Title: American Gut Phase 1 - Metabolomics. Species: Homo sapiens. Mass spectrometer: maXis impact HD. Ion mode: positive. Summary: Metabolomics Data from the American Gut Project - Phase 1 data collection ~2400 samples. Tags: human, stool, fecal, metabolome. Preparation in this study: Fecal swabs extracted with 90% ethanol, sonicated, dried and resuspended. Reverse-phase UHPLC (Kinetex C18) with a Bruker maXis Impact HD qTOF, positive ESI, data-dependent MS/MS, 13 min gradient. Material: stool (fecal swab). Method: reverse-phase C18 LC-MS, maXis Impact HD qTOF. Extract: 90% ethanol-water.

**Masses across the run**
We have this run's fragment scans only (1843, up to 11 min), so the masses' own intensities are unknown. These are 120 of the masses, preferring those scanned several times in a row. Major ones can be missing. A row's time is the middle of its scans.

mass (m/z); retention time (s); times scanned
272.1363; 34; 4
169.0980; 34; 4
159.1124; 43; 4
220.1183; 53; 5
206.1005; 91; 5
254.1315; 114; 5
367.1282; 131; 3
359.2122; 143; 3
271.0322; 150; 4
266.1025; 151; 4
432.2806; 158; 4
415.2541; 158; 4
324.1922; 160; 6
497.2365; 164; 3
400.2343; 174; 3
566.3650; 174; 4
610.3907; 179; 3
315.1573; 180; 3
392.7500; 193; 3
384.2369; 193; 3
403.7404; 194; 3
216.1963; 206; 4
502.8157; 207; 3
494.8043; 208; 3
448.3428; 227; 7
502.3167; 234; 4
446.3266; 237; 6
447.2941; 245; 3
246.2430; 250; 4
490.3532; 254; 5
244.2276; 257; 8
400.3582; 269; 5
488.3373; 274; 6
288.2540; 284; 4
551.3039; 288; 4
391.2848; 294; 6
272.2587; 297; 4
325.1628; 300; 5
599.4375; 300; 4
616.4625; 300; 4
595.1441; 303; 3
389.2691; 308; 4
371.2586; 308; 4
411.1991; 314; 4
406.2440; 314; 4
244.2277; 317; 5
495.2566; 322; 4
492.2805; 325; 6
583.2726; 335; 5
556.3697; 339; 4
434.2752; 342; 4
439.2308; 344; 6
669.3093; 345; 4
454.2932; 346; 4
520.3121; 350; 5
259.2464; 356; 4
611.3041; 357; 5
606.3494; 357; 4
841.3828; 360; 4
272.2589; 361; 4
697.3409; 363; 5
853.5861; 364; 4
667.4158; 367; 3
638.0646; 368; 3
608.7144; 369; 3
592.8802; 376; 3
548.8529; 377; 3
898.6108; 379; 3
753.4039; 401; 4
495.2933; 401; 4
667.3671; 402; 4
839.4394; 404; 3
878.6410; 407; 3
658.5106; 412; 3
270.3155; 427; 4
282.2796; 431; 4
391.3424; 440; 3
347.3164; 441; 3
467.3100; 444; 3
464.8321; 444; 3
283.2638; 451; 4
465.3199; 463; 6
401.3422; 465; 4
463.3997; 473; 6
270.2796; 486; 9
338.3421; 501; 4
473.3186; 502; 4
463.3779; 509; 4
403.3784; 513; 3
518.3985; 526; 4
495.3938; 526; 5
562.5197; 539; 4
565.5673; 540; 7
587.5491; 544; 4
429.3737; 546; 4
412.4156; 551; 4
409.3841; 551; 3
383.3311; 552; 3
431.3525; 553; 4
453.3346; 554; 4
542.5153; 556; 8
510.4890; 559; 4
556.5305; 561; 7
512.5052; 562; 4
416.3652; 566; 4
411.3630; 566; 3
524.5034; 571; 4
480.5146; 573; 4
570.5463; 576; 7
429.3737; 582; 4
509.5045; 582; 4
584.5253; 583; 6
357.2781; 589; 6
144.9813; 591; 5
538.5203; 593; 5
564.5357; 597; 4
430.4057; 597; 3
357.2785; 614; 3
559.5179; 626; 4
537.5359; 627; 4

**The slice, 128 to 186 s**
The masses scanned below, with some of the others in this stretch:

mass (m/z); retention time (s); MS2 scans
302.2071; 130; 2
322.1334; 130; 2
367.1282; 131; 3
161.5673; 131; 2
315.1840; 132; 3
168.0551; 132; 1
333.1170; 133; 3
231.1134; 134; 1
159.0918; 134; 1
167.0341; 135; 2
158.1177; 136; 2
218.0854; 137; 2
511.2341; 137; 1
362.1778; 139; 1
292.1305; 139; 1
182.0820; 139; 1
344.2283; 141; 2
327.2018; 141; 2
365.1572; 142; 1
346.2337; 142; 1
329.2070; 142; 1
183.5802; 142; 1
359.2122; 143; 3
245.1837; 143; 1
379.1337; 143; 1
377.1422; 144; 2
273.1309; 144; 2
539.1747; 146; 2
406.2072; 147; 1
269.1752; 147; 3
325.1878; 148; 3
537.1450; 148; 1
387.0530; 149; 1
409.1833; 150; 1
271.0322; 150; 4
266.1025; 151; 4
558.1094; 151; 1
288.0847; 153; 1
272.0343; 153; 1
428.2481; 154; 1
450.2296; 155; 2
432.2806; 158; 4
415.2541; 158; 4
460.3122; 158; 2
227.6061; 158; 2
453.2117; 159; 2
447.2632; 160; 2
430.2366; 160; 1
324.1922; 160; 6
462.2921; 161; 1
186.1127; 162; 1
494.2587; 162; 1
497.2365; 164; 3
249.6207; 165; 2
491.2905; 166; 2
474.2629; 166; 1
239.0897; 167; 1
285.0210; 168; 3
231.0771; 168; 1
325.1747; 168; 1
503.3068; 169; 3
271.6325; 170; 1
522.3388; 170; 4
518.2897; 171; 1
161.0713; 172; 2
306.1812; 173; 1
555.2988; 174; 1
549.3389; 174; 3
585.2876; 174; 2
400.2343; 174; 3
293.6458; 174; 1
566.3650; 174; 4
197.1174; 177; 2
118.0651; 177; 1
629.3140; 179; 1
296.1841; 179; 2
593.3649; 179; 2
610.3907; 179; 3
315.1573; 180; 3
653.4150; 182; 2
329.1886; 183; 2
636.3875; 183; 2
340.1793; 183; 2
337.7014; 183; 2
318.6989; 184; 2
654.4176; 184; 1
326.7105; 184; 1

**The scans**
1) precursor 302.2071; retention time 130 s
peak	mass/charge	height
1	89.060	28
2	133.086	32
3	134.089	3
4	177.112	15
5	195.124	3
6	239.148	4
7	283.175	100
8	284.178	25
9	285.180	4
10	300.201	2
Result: Probably not a sample metabolite as such: magnesium adduct ion, MgC16H31O2Na+.

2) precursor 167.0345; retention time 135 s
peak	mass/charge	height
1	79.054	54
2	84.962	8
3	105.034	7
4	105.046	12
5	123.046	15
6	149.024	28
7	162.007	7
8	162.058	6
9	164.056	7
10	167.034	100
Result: C8H7O4+; most likely C8H6O4 as [M+H]+. No structure assigned.
Assigned peaks: 167.034 C8H7O4+ (precursor); 149.024 C8H5O3+ loss of H2O; 105.034 C7H5O+ loss of CH2O3; 79.054 C6H7+ loss of C2O4

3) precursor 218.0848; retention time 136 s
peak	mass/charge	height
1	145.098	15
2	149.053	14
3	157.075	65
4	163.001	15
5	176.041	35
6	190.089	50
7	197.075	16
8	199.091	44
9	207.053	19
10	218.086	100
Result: Neutral losses: CO to 190.089. Low-mass fragments fit 157.075 C10H9N2+. Formula: undetermined. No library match.

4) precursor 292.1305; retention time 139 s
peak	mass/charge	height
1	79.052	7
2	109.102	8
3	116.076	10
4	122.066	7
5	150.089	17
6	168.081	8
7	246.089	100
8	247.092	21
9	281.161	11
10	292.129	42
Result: Neutral losses: C2H6O to 246.089. Low-mass fragments fit 109.102 C8H13+. Formula: undetermined. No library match.

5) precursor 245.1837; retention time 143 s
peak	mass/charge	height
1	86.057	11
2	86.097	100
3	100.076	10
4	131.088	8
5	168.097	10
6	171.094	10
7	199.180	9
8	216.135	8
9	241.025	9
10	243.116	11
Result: Formula: undetermined. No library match.

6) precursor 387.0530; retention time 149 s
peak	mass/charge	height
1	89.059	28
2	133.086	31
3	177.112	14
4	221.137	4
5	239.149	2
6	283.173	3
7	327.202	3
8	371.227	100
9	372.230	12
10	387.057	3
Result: Low-mass fragments fit 133.086 C6H13O3+, 89.059 C4H9O2+. Often a marker: 133.086 (polyethylene glycol unit), 89.059 (polyethylene glycol unit); isomers are possible. Formula: undetermined. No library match.

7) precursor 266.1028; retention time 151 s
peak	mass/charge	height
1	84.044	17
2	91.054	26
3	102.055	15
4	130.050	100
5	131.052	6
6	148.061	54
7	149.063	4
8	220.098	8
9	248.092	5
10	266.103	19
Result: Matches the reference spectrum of N-Phenylacetylglutamic acid. Formula C13H15NO5, ion [M+H]+, structure O=C(O)CCC(NC(=O)Cc1ccccc1)C(=O)O.
Assigned peaks: 266.103 C13H16NO5+ (precursor); 148.061 C5H10NO4+ (piece *NC(CCC(=O)O)C(=O)O); 130.050 C5H8NO3+; 102.055 C4H8NO2+; 91.054 C7H7+ benzyl/tropylium; 84.044 C4H6NO+

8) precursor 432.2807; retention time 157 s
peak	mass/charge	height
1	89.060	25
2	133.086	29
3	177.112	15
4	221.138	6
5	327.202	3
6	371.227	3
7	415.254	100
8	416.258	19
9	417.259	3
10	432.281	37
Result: Likely Nonaethylene glycol, OCCOCCOCCOCCOCCOCCOCCOCCOCCO (C18H38O10, [M+NH4]+).
Assigned peaks: 432.281 C18H42NO10+ (precursor); 415.254 C18H39O10+ loss of NH3; 221.138 C10H21O5+ (piece *CCOCCOCCOCCOCCO); 177.112 C8H17O4+ (piece *CCOCCOCCOCCO); 133.086 C6H13O3+ (piece *CCOCCOCCO); 89.060 C4H9O2+ (piece *CCOCCO)
Ranked candidates for C18H38O10 [M+NH4]+: Nonaethylene glycol, OCCOCCOCCOCCOCCOCCOCCOCCOCCO, p=0.87; something else, p=0.13

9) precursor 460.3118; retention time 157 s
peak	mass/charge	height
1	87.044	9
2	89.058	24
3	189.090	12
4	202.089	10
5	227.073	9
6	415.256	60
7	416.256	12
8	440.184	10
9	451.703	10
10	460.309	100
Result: Ion formula probably C20H46NO10+. The call may need more than this one scan.

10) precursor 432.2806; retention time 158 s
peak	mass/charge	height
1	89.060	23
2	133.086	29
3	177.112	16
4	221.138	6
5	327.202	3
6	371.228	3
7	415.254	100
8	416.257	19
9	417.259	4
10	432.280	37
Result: Likely Nonaethylene glycol, OCCOCCOCCOCCOCCOCCOCCOCCOCCO (C18H38O10, [M+NH4]+).
Assigned peaks: 432.280 C18H42NO10+ (precursor); 415.254 C18H39O10+ loss of NH3; 221.138 C10H21O5+ (piece *CCOCCOCCOCCOCCO); 177.112 C8H17O4+ (piece *CCOCCOCCOCCO); 133.086 C6H13O3+ (piece *CCOCCOCCO); 89.060 C4H9O2+ (piece *CCOCCO)
Ranked candidates for C18H38O10 [M+NH4]+: Nonaethylene glycol, OCCOCCOCCOCCOCCOCCOCCOCCOCCO, p=0.87; something else, p=0.13

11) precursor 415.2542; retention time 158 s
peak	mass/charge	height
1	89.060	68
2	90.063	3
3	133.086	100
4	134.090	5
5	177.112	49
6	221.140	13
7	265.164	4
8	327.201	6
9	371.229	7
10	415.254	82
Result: Elutes with scan 8, and the two masses fit one molecule, C18H38O10, as [M+NH4]+ there and [M+H]+ here. [M+H]+, C18H38O10, OCCOCCOCCOCCOCCOCCOCCOCCOCCO, Nonaethylene glycol [level 2].
Assigned peaks: 415.254 C18H39O10+ (precursor); 371.229 C16H35O9+ loss of C2H4O; 327.201 C14H31O8+ (piece *OCCOCCOCCOCCOCCOCCOCCO); 265.164 C12H25O6+ (piece *CCOCCOCCOCCOCCOCCO); 221.140 C10H21O5+ (piece *CCOCCOCCOCCOCCO); 177.112 C8H17O4+ (piece *CCOCCOCCOCCO); 133.086 C6H13O3+ (piece *CCOCCOCCO); 89.060 C4H9O2+ (piece *CCOCCO)

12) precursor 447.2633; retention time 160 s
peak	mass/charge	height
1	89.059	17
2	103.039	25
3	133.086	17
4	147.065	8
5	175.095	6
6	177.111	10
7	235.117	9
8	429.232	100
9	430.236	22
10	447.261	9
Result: Low-mass fragments fit 133.086 C6H13O3+, 103.039 C4H7O3+, 89.059 C4H9O2+. Often a marker: 133.086 (polyethylene glycol unit), 89.059 (polyethylene glycol unit); isomers are possible. Formula: undetermined. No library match.

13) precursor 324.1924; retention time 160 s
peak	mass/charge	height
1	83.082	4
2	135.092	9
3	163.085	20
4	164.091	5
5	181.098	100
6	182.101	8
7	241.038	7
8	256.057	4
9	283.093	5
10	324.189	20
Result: Ion formula probably C16H26N3O4+.
Assigned peaks: 324.189 C16H26N3O4+ (precursor); 181.098 C9H13N2O2+; 163.085 C9H11N2O+; 135.092 C8H11N2+

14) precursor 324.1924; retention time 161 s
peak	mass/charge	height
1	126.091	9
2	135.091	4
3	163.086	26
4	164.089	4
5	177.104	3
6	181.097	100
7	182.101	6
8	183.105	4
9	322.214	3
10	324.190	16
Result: C16H26N3O4+; most likely C16H25N3O4 as [M+H]+. No structure assigned. This scan alone may not settle the call.
Assigned peaks: 324.190 C16H26N3O4+ (precursor); 181.097 C9H13N2O2+; 163.086 C9H11N2O+; 135.091 C8H11N2+; 126.091 C7H12NO+

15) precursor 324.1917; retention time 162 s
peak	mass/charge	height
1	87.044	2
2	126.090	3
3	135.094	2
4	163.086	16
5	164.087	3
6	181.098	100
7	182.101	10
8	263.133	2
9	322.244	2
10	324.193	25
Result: C16H26N3O4+; most likely C16H25N3O4 as [M+H]+. No structure assigned. This scan alone may not settle the call.
Assigned peaks: 324.193 C16H26N3O4+ (precursor); 181.098 C9H13N2O2+; 163.086 C9H11N2O+

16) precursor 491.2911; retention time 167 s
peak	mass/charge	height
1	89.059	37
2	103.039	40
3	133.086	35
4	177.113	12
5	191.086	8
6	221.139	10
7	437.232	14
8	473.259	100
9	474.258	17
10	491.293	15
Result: Ion formula probably C28H44O5P+. The call may need more than this one scan.

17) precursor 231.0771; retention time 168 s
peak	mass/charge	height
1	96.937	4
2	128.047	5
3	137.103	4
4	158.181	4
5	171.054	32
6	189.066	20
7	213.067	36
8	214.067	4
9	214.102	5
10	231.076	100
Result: Neutral losses: H2O to 213.067, C2H2O to 189.066. Formula: undetermined. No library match.

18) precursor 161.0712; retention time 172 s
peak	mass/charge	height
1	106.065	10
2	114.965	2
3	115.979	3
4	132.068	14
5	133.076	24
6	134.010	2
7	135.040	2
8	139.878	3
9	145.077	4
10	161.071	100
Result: C9H9N2O+; most likely C9H8N2O as [M+H]+. No structure assigned.
Assigned peaks: 161.071 C9H9N2O+ (precursor); 133.076 C8H9N2+ loss of CO; 132.068 C8H8N2+•; 106.065 C7H8N+ loss of C2HNO

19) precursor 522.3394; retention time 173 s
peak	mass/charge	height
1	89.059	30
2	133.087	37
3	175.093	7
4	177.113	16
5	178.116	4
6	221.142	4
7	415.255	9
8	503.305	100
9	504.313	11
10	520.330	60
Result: Low-mass fragments fit 133.087 C6H13O3+, 89.059 C4H9O2+. Often a marker: 133.087 (polyethylene glycol unit), 89.059 (polyethylene glycol unit); isomers are possible. Formula: undetermined. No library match.

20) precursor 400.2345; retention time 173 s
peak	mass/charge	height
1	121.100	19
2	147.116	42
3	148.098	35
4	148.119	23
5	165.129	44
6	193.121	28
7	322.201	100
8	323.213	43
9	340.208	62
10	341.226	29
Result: Ion formula probably C20H34NO7+. This scan alone may not settle the call.

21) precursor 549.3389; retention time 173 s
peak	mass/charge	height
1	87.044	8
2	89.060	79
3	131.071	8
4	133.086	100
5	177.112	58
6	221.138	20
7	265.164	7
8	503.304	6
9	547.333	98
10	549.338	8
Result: Low-mass fragments fit 131.071 C6H11O3+, 89.060 C4H9O2+, 87.044 C4H7O2+. Often a marker: 89.060 (polyethylene glycol unit); isomers are possible. Formula: undetermined. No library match.

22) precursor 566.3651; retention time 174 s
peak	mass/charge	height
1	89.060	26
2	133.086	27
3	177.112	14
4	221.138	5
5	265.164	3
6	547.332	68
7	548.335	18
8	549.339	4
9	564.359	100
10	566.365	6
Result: Low-mass fragments fit 133.086 C6H13O3+, 89.060 C4H9O2+. Often a marker: 133.086 (polyethylene glycol unit), 89.060 (polyethylene glycol unit); isomers are possible. Formula: undetermined. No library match.

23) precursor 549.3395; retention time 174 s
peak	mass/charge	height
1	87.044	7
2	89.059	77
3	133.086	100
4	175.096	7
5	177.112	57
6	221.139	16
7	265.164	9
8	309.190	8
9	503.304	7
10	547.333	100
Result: Low-mass fragments fit 89.059 C4H9O2+, 87.044 C4H7O2+. Often a marker: 89.059 (polyethylene glycol unit); isomers are possible. Formula: undetermined. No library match.

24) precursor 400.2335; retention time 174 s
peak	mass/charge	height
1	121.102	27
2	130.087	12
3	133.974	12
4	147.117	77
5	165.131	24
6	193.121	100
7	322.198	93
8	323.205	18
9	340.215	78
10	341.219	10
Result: Ion formula probably C20H34NO7+.
Assigned peaks: 323.205 C15H31O7+ loss of C5H3N; 193.121 C12H17O2+; 147.117 C11H15+; 130.087 C6H12NO2+; 121.102 C9H13+

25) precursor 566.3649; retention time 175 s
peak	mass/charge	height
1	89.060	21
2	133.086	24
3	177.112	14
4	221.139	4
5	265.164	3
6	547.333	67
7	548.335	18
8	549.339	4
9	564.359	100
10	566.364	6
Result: Low-mass fragments fit 133.086 C6H13O3+, 89.060 C4H9O2+. Often a marker: 133.086 (polyethylene glycol unit), 89.060 (polyethylene glycol unit); isomers are possible. Formula: undetermined. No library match.

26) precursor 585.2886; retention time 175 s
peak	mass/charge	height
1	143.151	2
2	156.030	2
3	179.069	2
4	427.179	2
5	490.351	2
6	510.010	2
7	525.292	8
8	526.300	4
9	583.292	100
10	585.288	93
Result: Ion formula probably C24H50KO13+. This scan alone may not settle the call.

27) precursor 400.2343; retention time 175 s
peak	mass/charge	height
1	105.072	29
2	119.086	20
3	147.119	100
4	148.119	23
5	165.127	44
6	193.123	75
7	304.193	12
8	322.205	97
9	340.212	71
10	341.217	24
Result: Ion formula probably C20H34NO7+. This scan alone may not settle the call.

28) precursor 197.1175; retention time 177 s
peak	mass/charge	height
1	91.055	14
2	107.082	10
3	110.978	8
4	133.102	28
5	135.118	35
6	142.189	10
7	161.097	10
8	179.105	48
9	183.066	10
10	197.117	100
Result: The ion is C11H17O3+. This scan alone may not settle the call.

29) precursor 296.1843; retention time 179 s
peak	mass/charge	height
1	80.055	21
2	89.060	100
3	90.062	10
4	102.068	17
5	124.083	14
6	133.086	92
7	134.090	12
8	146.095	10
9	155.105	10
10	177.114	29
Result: Low-mass fragments fit 133.086 C6H13O3+, 89.060 C4H9O2+. Often a marker: 133.086 (polyethylene glycol unit), 89.060 (polyethylene glycol unit); isomers are possible. Formula candidates: C16H26NO4+, score 0.27. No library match.

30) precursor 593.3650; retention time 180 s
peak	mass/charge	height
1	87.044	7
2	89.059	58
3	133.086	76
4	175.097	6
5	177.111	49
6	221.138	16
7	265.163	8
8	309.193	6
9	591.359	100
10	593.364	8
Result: Low-mass fragments fit 89.059 C4H9O2+, 87.044 C4H7O2+. Often a marker: 89.059 (polyethylene glycol unit); isomers are possible. Formula: undetermined. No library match.

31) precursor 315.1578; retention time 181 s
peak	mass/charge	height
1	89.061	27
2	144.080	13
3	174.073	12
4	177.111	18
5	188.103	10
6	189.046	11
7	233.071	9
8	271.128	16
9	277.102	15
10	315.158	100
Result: Ion formula probably C19H23O4+. This scan alone may not settle the call.

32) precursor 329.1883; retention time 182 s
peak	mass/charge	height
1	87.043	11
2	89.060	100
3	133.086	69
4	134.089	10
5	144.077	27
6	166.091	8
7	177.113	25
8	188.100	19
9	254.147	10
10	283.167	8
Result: Low-mass fragments fit 133.086 C6H13O3+, 89.060 C4H9O2+, 87.043 C4H7O2+. Often a marker: 133.086 (polyethylene glycol unit), 89.060 (polyethylene glycol unit); isomers are possible. Formula: undetermined. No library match.

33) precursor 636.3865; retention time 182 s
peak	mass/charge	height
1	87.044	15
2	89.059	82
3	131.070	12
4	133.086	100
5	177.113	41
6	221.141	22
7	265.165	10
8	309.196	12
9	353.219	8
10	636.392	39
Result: Low-mass fragments fit 89.059 C4H9O2+, 87.044 C4H7O2+. Often a marker: 89.059 (polyethylene glycol unit); isomers are possible. Formula: undetermined. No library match.

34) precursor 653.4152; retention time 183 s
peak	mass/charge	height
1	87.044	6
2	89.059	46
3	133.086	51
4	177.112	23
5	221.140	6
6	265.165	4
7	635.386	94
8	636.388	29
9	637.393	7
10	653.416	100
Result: Low-mass fragments fit 133.086 C6H13O3+, 89.059 C4H9O2+, 87.044 C4H7O2+. Often a marker: 133.086 (polyethylene glycol unit), 89.059 (polyethylene glycol unit); isomers are possible. Formula: undetermined. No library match.

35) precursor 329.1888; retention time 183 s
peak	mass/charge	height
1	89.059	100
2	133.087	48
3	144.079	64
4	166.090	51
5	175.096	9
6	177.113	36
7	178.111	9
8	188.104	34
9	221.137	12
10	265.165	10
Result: Low-mass fragments fit 133.087 C6H13O3+, 89.059 C4H9O2+. Often a marker: 133.087 (polyethylene glycol unit), 89.059 (polyethylene glycol unit); isomers are possible. Formula: undetermined. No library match.

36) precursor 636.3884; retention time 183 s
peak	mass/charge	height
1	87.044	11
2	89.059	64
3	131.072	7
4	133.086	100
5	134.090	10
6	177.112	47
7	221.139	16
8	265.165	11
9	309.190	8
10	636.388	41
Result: Low-mass fragments fit 133.086 C6H13O3+, 89.059 C4H9O2+, 87.044 C4H7O2+. Often a marker: 133.086 (polyethylene glycol unit), 89.059 (polyethylene glycol unit); isomers are possible. Formula: undetermined. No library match.

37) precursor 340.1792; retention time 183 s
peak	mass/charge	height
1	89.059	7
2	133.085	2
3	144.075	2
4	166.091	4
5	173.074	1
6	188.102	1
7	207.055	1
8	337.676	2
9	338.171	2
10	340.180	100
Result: Low-mass fragments fit 89.059 C4H9O2+. Often a marker: 89.059 (polyethylene glycol unit); isomers are possible. Formula: undetermined. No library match.

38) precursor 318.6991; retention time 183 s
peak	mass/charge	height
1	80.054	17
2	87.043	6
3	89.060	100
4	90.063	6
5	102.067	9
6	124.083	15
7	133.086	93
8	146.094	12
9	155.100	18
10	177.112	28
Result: Low-mass fragments fit 89.060 C4H9O2+. Often a marker: 89.060 (polyethylene glycol unit); isomers are possible. Formula: undetermined. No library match.

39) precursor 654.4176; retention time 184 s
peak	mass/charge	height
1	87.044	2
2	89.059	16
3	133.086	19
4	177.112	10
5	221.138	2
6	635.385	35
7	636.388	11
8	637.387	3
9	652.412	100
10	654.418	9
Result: Low-mass fragments fit 133.086 C6H13O3+, 89.059 C4H9O2+. Often a marker: 133.086 (polyethylene glycol unit), 89.059 (polyethylene glycol unit); isomers are possible. Formula: undetermined. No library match.

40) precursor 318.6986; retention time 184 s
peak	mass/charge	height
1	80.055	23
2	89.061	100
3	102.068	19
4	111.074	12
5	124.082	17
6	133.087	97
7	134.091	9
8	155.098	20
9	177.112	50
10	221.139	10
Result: Formula: undetermined. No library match.

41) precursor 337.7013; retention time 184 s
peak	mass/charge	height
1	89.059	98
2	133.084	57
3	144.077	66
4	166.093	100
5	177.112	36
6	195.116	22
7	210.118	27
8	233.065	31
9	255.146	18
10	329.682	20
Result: Low-mass fragments fit 89.059 C4H9O2+. Often a marker: 89.059 (polyethylene glycol unit); isomers are possible. Formula: undetermined. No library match.

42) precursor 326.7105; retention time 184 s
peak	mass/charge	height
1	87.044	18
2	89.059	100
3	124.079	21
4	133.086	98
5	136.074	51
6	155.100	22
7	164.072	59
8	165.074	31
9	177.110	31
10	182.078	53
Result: Low-mass fragments fit 89.059 C4H9O2+, 87.044 C4H7O2+. Often a marker: 89.059 (polyethylene glycol unit); isomers are possible. Formula: undetermined. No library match.

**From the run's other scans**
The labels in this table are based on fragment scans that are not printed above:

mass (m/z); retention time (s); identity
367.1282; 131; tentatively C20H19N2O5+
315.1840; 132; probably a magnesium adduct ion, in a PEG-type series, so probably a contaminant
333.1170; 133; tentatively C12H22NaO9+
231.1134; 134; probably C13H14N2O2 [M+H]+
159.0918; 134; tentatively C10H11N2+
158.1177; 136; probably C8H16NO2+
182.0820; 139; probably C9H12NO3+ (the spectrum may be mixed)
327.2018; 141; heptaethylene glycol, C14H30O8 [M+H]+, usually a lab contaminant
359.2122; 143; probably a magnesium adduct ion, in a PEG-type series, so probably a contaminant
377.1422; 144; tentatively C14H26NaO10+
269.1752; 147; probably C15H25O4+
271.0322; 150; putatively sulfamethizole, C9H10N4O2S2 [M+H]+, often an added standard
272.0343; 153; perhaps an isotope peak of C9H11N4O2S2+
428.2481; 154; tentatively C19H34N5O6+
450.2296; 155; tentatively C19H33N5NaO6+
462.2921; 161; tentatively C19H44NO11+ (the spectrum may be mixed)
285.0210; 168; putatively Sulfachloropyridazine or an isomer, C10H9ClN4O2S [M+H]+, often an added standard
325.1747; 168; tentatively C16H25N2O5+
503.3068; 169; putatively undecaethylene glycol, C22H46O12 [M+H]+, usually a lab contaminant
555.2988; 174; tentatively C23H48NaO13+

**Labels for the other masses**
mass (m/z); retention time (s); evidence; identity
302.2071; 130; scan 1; probably a magnesium adduct ion
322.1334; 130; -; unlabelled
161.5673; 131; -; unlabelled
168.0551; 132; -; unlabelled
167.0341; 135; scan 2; probably C8H6O4 [M+H]+
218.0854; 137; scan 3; unlabelled
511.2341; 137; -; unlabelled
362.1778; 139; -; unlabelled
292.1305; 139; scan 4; unlabelled
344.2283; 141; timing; probably [M+NH4]+ of the molecule that gives 327.2018 (heptaethylene glycol), usually a lab contaminant
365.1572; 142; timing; probably [M+K]+ of the molecule that gives 327.2018 (heptaethylene glycol), usually a lab contaminant
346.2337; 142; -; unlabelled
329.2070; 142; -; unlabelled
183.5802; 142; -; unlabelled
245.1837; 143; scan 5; unlabelled
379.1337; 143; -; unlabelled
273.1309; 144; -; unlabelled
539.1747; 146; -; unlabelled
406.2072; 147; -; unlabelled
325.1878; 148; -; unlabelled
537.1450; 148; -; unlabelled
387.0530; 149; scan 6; unlabelled
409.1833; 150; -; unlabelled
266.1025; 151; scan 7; putatively N-Phenylacetylglutamic acid, C13H15NO5 [M+H]+
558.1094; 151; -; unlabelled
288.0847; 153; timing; probably [M+Na]+ of the molecule that gives 266.1025 (putatively N-Phenylacetylglutamic acid)
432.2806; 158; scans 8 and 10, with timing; probably [M+NH4]+ of the molecule that gives 415.2541 (putatively Nonaethylene glycol), usually a lab contaminant
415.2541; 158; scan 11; putatively Nonaethylene glycol, C18H38O10 [M+H]+, usually a lab contaminant
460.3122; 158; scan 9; tentatively C20H46NO10+
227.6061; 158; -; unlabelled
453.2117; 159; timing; probably [M+K]+ of the molecule that gives 415.2541 (putatively Nonaethylene glycol), usually a lab contaminant
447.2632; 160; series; probably a PEG-type polymer or detergent, in a series with steps of C2H4O
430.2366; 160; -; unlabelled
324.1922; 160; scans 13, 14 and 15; probably C16H25N3O4 [M+H]+
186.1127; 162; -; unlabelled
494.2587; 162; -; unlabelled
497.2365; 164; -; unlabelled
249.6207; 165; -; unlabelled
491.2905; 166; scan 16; tentatively C28H44O5P+, in a PEG-type series, so probably a contaminant
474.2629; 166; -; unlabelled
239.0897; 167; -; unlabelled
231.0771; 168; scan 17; unlabelled
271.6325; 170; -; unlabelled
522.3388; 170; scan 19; unlabelled
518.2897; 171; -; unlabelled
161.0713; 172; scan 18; probably C9H8N2O [M+H]+
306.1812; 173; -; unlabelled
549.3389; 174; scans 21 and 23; unlabelled
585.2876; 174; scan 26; tentatively C24H50KO13+
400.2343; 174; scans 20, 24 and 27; tentatively C20H34NO7+
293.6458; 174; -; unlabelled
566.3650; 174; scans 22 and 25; unlabelled
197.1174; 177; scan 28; probably C11H17O3+
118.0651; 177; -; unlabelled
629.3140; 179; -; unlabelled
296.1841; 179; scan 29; unlabelled
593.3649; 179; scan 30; unlabelled
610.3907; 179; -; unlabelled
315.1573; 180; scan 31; tentatively C19H23O4+
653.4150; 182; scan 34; unlabelled
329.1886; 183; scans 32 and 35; unlabelled
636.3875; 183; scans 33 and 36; unlabelled
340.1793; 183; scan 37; unlabelled
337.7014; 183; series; probably a PEG-type polymer or detergent, in a series with steps of C2H4O
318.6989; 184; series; probably a PEG-type polymer or detergent, in a series with steps of C2H4O
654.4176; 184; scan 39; unlabelled
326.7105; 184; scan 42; unlabelled

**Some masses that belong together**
- At 141 s, 3 masses probably come from one molecule, heptaethylene glycol (C14H30O8), usually a lab contaminant: 327.2018 [M+H]+, 344.2283 [M+NH4]+ and 365.1572 [M+K]+.
- At 151 s, 2 masses probably come from one molecule, putatively N-Phenylacetylglutamic acid (C13H15NO5): 266.1025 [M+H]+ and 288.0847 [M+Na]+.
- At 158 s, 3 masses probably come from one molecule, putatively Nonaethylene glycol (C18H38O10), usually a lab contaminant: 415.2541 [M+H]+, 432.2806 [M+NH4]+ and 453.2117 [M+K]+.